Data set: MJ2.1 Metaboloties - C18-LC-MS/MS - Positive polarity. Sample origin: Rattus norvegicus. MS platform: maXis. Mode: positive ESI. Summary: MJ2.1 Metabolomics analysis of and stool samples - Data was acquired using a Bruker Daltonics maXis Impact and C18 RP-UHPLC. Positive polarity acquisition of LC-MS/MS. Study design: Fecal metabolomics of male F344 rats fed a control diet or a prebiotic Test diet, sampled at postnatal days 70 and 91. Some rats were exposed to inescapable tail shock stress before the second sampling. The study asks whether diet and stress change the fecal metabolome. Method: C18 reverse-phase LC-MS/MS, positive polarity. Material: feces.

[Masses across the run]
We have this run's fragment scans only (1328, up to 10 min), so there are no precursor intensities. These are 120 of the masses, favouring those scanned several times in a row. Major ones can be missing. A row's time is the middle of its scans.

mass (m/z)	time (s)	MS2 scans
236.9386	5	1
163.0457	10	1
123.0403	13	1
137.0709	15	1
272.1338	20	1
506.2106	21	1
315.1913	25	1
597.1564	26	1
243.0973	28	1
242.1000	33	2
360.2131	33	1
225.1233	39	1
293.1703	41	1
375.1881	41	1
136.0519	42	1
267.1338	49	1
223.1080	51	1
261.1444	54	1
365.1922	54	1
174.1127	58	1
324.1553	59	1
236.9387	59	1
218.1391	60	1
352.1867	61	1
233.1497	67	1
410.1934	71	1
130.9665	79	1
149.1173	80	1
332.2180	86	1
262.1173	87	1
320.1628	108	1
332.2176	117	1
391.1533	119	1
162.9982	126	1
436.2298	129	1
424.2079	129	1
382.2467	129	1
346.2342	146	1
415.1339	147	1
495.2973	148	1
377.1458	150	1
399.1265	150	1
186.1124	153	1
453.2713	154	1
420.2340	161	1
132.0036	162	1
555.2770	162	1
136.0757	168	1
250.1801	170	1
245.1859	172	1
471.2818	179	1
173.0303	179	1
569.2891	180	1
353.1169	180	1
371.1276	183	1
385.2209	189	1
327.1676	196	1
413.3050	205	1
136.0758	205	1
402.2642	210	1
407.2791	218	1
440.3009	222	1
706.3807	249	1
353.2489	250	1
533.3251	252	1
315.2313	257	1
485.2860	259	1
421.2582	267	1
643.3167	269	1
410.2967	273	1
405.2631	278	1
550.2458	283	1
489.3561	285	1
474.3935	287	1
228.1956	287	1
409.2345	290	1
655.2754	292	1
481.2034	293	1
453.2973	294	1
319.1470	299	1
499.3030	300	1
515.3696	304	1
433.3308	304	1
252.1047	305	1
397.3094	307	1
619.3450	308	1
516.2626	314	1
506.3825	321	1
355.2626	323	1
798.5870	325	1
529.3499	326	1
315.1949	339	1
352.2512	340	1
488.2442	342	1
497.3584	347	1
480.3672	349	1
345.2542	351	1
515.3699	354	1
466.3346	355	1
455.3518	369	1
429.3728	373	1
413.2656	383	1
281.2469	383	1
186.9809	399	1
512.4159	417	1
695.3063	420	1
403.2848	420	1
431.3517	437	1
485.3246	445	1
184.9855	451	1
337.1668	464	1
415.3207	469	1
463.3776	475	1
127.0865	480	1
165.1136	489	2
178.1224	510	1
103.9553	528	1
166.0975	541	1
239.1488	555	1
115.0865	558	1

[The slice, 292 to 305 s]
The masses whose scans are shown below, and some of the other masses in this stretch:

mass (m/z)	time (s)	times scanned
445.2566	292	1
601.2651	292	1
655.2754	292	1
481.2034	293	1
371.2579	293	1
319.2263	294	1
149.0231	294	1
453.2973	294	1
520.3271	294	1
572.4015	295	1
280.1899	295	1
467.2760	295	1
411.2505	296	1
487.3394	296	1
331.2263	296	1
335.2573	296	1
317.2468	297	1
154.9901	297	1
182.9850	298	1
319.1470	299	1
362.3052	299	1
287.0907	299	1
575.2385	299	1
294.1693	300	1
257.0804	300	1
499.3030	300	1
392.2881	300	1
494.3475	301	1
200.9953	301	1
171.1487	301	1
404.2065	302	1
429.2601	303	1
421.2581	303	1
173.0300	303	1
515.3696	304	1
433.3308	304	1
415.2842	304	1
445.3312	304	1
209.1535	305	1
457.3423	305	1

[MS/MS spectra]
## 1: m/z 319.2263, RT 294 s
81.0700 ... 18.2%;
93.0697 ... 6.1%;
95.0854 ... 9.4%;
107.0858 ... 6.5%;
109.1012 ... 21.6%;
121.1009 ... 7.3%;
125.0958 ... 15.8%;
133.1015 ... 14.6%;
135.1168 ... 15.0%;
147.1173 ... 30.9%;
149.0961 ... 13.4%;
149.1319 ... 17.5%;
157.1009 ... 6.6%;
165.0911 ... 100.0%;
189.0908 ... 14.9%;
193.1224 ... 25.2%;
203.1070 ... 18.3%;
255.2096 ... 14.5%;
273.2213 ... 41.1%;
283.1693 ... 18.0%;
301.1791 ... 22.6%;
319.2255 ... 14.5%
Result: The ion is C20H31O3+.
Annotated peaks: 319.2255 precursor | 273.2213 C19H29O+ (CH2O2 lost) | 255.2096 C19H27+ (CH2O2 + H2O lost) | 203.1070 C13H15O2+ | 193.1224 C12H17O2+ | 189.0908 C12H13O2+ | 165.0911 C10H13O2+ | 157.1009 C12H13+ | 149.1319 C11H17+ | 149.0961 C10H13O+ | 147.1173 C11H15+ | 135.1168 C10H15+ | 133.1015 C10H13+ | 125.0958 C8H13O+ | 121.1009 C9H13+ | 109.1012 C8H13+ | 107.0858 C8H11+ | 95.0854 C7H11+ | 93.0697 C7H9+ | 81.0700 C6H9+

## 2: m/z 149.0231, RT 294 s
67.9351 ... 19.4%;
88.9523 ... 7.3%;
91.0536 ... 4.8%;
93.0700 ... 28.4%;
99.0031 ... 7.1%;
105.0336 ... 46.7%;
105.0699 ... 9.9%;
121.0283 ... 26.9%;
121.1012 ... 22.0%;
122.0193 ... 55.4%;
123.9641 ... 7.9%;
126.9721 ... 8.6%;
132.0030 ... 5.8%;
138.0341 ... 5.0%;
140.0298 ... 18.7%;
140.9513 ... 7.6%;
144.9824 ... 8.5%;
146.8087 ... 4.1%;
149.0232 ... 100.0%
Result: Tentative composition C8H5O3+.

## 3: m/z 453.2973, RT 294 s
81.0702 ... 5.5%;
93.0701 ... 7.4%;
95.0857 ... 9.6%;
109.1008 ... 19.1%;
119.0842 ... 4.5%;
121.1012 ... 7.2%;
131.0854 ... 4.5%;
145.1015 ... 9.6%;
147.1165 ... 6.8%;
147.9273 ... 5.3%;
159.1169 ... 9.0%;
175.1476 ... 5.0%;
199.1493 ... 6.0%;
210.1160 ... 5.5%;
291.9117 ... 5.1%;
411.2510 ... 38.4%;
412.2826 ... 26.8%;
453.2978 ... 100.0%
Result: The ion is C27H42NaO4+. Another ion of the same compound would help confirm this.
Annotated peaks: 453.2978 precursor | 411.2510 C24H36NaO4+ (C3H6 lost) | 199.1493 C15H19+ | 175.1476 C13H19+ | 159.1169 C12H15+ | 147.1165 C11H15+ | 145.1015 C11H13+ | 131.0854 C10H11+ | 121.1012 C9H13+ | 109.1008 C8H13+ | 95.0857 C7H11+ | 93.0701 C7H9+ | 81.0702 C6H9+

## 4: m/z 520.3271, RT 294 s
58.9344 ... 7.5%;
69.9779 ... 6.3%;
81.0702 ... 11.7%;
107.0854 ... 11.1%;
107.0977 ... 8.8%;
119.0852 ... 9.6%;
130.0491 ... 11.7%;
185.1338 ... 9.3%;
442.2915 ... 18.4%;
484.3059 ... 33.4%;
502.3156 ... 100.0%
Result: Tentative composition C29H46NO7+.
Structure candidates for C29H47NO8 [M+H-H2O]+, most likely first: Sabadine, CC(=O)OC1CCC2(C)C(CCC3C2CC2(O)C4CN5CC(C)CCC5C(C)(O)C4(O)C(O)CC32O)C1O 0.11 | not listed 0.89
Annotated peaks: 502.3156 C29H44NO6+ (H2O lost) | 484.3059 C29H42NO5+ (2 H2O lost) | 442.2915 C24H42O7+• | 130.0491 C5H8NO3+ | 119.0852 C9H11+ | 107.0854 C8H11+ | 81.0702 C6H9+

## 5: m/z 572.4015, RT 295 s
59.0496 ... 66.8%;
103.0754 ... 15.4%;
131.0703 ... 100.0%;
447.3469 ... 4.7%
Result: Likely formula C27H54O11 ([M+NH4]+, ion C27H58NO11+).
Structure candidates for C27H54O11 [M+NH4]+, most likely first: CC(O)COC(C)COC(C)COC(C)COC(C)COC(C)COC(C)COC(C)COC(C)C(=O)O (in silico) 0.10 | CC(O)COC(C)COC(C)COC(C)C(=O)OC(C)COC(C)COC(C)COC(C)COC(C)CO 0.08 | CC(O)COC(C)COC(C)COC(C)COC(C)COC(C)COC(C)COC(C)COCCC(=O)O 0.07 | not listed 0.75
Annotated peaks: 131.0703 C6H11O3+ | 103.0754 C5H11O2+ | 59.0496 C3H7O+

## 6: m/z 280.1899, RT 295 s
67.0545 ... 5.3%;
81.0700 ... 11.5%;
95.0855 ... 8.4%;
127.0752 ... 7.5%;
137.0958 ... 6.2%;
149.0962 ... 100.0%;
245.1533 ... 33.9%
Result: The ion is C16H26NO3+.
Annotated peaks: 245.1533 C16H21O2+ (H2O + NH3 lost) | 149.0962 C10H13O+ | 137.0958 C9H13O+ | 127.0752 C7H11O2+ | 95.0855 C7H11+ | 81.0700 C6H9+ | 67.0545 C5H7+

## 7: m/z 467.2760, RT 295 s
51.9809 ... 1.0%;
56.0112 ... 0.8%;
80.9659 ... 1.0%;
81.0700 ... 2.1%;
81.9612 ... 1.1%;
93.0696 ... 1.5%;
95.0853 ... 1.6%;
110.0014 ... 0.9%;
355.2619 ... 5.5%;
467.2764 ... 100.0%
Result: Tentative composition C27H40NaO5+. Another ion of the same compound would help confirm this.
Annotated peaks: 467.2764 precursor | 95.0853 C7H11+ | 93.0696 C7H9+ | 81.0700 C6H9+

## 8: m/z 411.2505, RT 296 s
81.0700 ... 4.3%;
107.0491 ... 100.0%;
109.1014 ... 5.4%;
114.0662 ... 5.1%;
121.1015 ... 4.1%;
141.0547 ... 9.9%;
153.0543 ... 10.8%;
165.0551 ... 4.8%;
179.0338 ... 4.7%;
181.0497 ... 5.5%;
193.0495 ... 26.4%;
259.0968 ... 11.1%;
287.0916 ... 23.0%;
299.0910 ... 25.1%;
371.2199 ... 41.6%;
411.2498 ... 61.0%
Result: Likely formula C24H36O4 ([M+Na]+, ion C24H36NaO4+). Likely class: Steroids and steroid derivatives. Another ion of the same compound would help confirm this.
Annotated peaks: 411.2498 precursor | 193.0495 C10H9O4+ | 181.0497 C9H9O4+ | 179.0338 C9H7O4+ | 165.0551 C9H9O3+ | 153.0543 C8H9O3+ | 141.0547 C7H9O3+ | 121.1015 C9H13+ | 109.1014 C8H13+ | 107.0491 C7H7O+ | 81.0700 C6H9+

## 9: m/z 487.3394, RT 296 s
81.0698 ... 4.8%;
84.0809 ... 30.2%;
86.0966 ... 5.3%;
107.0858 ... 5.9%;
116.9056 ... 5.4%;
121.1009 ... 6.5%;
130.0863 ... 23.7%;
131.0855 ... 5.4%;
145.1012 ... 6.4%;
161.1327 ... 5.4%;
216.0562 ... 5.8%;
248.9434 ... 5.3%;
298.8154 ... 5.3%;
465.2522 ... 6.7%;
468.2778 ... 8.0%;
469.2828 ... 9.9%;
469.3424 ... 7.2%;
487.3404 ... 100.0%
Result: By mass alone: 161.1327 C12H17+, 145.1012 C11H13+, 131.0855 C10H11+, 121.1009 C9H13+, 107.0858 C8H11+, 86.0966 C5H12N+, 84.0809 C5H10N+, 81.0698 C6H9+. Often a marker: 86.0966 (leucine or isoleucine immonium), 84.0809 (lysine or pipecolate immonium); isomers are possible. Formula: undetermined. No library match.

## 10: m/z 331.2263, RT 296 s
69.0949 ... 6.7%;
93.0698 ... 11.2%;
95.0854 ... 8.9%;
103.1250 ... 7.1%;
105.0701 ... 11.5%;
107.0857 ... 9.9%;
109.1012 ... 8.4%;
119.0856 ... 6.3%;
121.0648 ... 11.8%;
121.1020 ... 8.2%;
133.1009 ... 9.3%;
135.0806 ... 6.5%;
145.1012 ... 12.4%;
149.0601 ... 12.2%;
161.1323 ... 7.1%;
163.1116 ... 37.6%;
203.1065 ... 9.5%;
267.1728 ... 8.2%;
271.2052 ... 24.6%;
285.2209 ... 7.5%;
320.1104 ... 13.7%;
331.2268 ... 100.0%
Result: The ion is C21H31O3+.
Structure candidates for C21H30O3 [M+H]+, most likely first: C=C1CC23CCC4C(C)(C(=O)OC)CCCC4(C)C2CC1C(=O)C3 0.21 | COC(=O)C1(C)CCCC2(C)C3Cc4occc4C(C)C3CCC12 0.06 | C=C1C(=O)C23CCC4C(C)(C(=O)O)CCCC4(C)C2CCC1(C)C3 0.05 | COC(=O)C1(C)CCCC2(C)C3CC(=O)C(C(C)C)=CC3=CCC12 0.04 | not listed 0.64
Annotated peaks: 331.2268 precursor | 285.2209 C20H29O+ (CH2O2 lost) | 271.2052 C19H27O+ (C2H4O2 lost) | 203.1065 C13H15O2+ | 163.1116 C11H15O+ | 161.1323 C12H17+ | 149.0601 C9H9O2+ | 145.1012 C11H13+ | 135.0806 C9H11O+ | 133.1009 C10H13+ | 121.1020 C9H13+ | 121.0648 C8H9O+ | 119.0856 C9H11+ | 109.1012 C8H13+ | 107.0857 C8H11+ | 105.0701 C8H9+ | 95.0854 C7H11+ | 93.0698 C7H9+

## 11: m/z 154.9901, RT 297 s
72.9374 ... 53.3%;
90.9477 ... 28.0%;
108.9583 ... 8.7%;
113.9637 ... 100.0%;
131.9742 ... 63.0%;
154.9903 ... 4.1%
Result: Likely inorganic or metal-containing ion.

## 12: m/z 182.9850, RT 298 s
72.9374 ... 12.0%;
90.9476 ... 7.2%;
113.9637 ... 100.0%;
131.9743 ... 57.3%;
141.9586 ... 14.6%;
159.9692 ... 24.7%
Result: Likely inorganic or metal-containing ion.

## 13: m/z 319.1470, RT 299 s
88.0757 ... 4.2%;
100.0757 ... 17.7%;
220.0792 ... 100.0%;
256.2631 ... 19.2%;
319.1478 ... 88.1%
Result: Candidate ion formulas, none certain: C17H23N2O2S+ 0.58. If right, neutral C17H22N2O2S, [M+H]+. Assuming C17H23N2O2S+: fragment formulas: 220.0792 C12H14NOS+, 100.0757 C5H10NO+, 88.0757 C4H10NO+. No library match.

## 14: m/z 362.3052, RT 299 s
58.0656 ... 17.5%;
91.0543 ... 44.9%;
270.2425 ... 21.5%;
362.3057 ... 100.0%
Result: The ion is C23H40NO2+. Likely class: Benzene and substituted derivatives.
Annotated peaks: 362.3057 precursor | 270.2425 C16H32NO2+ (C7H8 lost) | 91.0543 C7H7+ | 58.0656 C3H8N+

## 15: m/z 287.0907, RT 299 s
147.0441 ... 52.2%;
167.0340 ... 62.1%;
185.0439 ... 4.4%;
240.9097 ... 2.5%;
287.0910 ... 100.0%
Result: The ion is C16H15O5+. Likely class: Flavonoids.
Annotated peaks: 287.0910 precursor | 185.0439 C8H9O5+ | 167.0340 C8H7O4+ | 147.0441 C9H7O2+

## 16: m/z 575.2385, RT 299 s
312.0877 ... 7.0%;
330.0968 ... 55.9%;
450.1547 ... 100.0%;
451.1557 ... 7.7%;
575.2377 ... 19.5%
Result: Candidate ion formulas, none certain: C32H35N2O8+ 0.12. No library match.

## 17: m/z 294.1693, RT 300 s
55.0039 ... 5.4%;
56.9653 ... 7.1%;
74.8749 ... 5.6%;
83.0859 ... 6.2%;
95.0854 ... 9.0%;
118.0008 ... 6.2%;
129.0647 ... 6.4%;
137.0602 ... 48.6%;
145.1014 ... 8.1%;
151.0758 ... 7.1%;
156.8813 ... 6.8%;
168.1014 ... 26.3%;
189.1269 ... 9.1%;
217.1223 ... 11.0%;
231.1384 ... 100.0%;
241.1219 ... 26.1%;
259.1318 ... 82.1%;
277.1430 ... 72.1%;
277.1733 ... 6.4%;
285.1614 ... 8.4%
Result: The ion is C16H24NO4+.
Annotated peaks: 277.1430 C16H21O4+ (NH3 lost) | 259.1318 C16H19O3+ (H2O + NH3 lost) | 241.1219 C16H17O2+ (2 H2O + NH3 lost) | 231.1384 C15H19O2+ (CH5NO2 lost) | 217.1223 C14H17O2+ (C2H7NO2 lost) | 189.1269 C13H17O+ | 168.1014 C9H14NO2+ | 151.0758 C9H11O2+ | 145.1014 C11H13+ | 137.0602 C8H9O2+ | 95.0854 C7H11+ | 83.0859 C6H11+

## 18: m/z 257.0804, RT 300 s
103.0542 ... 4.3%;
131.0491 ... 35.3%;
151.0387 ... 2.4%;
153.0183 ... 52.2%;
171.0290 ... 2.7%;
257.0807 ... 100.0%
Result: Level 2: Pinocembrin | C15H12O4 | [M+H]+ | O=C1CC(c2ccccc2)Oc2cc(O)cc(O)c21 A positional isomer or stereoisomer could give the same spectrum. Belongs to Flavonoids.
Annotated peaks: 257.0807 precursor | 153.0183 C7H5O4+ | 151.0387 C8H7O3+ | 131.0491 C9H7O+ | 103.0542 C8H7+

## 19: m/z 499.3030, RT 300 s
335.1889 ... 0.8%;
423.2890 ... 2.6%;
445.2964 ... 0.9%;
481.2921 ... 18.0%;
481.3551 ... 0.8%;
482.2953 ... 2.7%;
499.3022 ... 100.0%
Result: Likely formula C28H44O6 ([M+Na]+, ion C28H44NaO6+).
Annotated peaks: 499.3022 precursor | 481.2921 C28H42NaO5+ (H2O lost) | 445.2964 C27H41O5+ (CH3NaO lost)

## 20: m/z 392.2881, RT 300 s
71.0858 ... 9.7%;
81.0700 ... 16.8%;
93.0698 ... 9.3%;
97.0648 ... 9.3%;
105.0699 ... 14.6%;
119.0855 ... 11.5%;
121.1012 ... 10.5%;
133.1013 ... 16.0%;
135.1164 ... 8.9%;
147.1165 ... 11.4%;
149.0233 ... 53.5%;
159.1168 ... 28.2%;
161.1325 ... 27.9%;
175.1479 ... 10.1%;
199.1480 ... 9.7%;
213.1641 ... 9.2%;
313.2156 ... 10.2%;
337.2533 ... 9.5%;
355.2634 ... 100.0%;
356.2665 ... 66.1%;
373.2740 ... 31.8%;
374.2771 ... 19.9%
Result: Likely formula C24H38O4 ([M+H]+, ion C24H39O4+). Likely class: Steroids and steroid derivatives. The selected precursor is its M+1 isotope peak.

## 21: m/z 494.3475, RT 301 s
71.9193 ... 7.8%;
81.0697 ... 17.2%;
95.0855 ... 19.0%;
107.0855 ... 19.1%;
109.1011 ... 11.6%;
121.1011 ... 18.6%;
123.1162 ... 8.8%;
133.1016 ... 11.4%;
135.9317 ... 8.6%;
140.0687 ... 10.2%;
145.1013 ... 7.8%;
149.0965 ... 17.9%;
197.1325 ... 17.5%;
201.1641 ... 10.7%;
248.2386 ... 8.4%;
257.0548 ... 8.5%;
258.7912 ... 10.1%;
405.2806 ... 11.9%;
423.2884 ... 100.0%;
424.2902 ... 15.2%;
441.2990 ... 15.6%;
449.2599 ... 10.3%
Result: Elutes with scan 19, and the two masses fit one molecule, C28H44O6, as [M+Na]+ there and [M+NH4]+ here. So this ion is probably C28H48NO6+.
Annotated peaks: 441.2990 C28H41O4+ (2 H2O + NH3 lost) | 423.2884 C28H39O3+ | 405.2806 C28H37O2+ | 248.2386 C17H30N+ | 201.1641 C15H21+ | 197.1325 C15H17+ | 149.0965 C10H13O+ | 145.1013 C11H13+ | 133.1016 C10H13+ | 123.1162 C9H15+ | 121.1011 C9H13+ | 109.1011 C8H13+ | 107.0855 C8H11+ | 95.0855 C7H11+ | 81.0697 C6H9+

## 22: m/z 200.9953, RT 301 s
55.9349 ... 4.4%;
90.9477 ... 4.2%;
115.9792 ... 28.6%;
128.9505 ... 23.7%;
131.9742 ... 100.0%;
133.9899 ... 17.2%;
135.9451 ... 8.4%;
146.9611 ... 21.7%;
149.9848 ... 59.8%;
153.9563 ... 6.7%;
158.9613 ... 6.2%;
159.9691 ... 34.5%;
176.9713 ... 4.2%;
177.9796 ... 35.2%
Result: Likely inorganic or metal-containing ion.

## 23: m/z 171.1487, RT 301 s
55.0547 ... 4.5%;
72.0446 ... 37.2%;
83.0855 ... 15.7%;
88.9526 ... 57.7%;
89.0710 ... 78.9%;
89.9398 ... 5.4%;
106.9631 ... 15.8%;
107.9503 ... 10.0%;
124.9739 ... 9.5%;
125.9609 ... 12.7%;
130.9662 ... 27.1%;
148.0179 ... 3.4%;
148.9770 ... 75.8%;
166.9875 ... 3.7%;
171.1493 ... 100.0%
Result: Likely formula C9H18N2O ([M+H]+, ion C9H19N2O+).

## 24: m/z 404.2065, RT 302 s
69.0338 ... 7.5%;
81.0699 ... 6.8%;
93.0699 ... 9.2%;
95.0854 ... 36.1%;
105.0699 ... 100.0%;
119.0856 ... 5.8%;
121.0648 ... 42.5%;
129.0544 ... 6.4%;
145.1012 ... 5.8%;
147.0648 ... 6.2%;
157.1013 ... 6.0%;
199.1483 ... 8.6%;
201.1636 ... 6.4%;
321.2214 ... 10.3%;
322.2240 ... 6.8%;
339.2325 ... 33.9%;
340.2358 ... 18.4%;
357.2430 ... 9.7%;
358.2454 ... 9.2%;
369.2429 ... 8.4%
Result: By mass alone: 157.1013 C12H13+, 145.1012 C11H13+, 119.0856 C9H11+, 105.0699 C8H9+, 95.0854 C7H11+, 93.0699 C7H9+, 81.0699 C6H9+, 69.0338 C4H5O+. Candidate ion formulas, none certain: C22H30NO6+ 0.24. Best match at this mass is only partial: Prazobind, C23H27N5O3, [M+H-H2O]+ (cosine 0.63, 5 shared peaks).

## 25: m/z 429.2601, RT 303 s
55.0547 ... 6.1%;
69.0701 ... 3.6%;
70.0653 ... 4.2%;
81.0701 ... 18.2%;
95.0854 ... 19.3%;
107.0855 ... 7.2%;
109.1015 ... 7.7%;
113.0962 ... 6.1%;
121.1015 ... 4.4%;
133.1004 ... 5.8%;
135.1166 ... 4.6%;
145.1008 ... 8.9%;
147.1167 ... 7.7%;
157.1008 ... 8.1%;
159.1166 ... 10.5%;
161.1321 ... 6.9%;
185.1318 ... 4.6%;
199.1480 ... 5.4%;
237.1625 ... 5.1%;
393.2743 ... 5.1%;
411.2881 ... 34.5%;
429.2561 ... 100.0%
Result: By mass alone: 161.1321 C12H17+, 159.1166 C12H15+, 157.1008 C12H13+, 147.1167 C11H15+, 145.1008 C11H13+, 135.1166 C10H15+, 133.1004 C10H13+, 121.1015 C9H13+, 109.1015 C8H13+, 107.0855 C8H11+, 95.0854 C7H11+, 81.0701 C6H9+, 70.0653 C4H8N+, 69.0701 C5H9+, 55.0547 C4H7+. Formula: undetermined. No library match.

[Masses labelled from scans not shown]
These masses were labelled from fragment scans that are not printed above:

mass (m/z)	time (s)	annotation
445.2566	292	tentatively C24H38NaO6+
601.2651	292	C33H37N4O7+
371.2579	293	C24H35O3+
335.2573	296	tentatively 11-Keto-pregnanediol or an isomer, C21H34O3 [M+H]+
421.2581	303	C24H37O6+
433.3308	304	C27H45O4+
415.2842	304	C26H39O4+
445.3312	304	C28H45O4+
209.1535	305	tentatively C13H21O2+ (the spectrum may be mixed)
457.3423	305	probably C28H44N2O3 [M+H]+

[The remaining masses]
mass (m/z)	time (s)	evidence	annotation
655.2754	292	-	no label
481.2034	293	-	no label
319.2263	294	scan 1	C20H31O3+
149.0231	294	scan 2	tentatively C8H5O3+
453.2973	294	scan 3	probably C27H42NaO4+
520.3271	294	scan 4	tentatively C29H46NO7+
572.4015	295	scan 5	probably C27H54O11 [M+NH4]+
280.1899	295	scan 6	C16H26NO3+
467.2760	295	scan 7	tentatively C27H40NaO5+
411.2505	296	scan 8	probably C24H36O4 [M+Na]+
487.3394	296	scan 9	no label
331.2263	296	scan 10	C21H31O3+
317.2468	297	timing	probably [M+H-H2O]+ of the molecule that gives 335.2573 (tentatively 11-Keto-pregnanediol or an isomer)
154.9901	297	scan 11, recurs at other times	probably an inorganic or metal-containing ion (perhaps background, or a peak's tail)
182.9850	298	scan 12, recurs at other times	probably an inorganic or metal-containing ion (perhaps background, or a peak's tail)
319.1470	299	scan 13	no label
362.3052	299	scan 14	C23H40NO2+
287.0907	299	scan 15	C16H15O5+
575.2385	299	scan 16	no label
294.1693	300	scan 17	C16H24NO4+
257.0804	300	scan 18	putatively Pinocembrin, C15H12O4 [M+H]+
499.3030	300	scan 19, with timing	probably [M+Na]+ of the molecule that gives 494.3475 (C28H44O6)
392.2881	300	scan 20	perhaps an isotope peak of C24H39O4+
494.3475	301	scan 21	probably C28H44O6 [M+NH4]+
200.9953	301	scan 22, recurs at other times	probably an inorganic or metal-containing ion (perhaps background, or a peak's tail)
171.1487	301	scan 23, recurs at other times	probably C9H18N2O [M+H]+ (perhaps background, or a peak's tail)
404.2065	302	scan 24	no label
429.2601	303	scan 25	no label
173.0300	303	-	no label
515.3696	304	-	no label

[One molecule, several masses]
- At 296 s, 2 masses probably come from one molecule, tentatively 11-Keto-pregnanediol or an isomer (C21H34O3): 335.2573 [M+H]+ and 317.2468 [M+H-H2O]+.
- At 301 s, 2 masses probably come from one molecule, C28H44O6: 494.3475 [M+NH4]+ and 499.3030 [M+Na]+.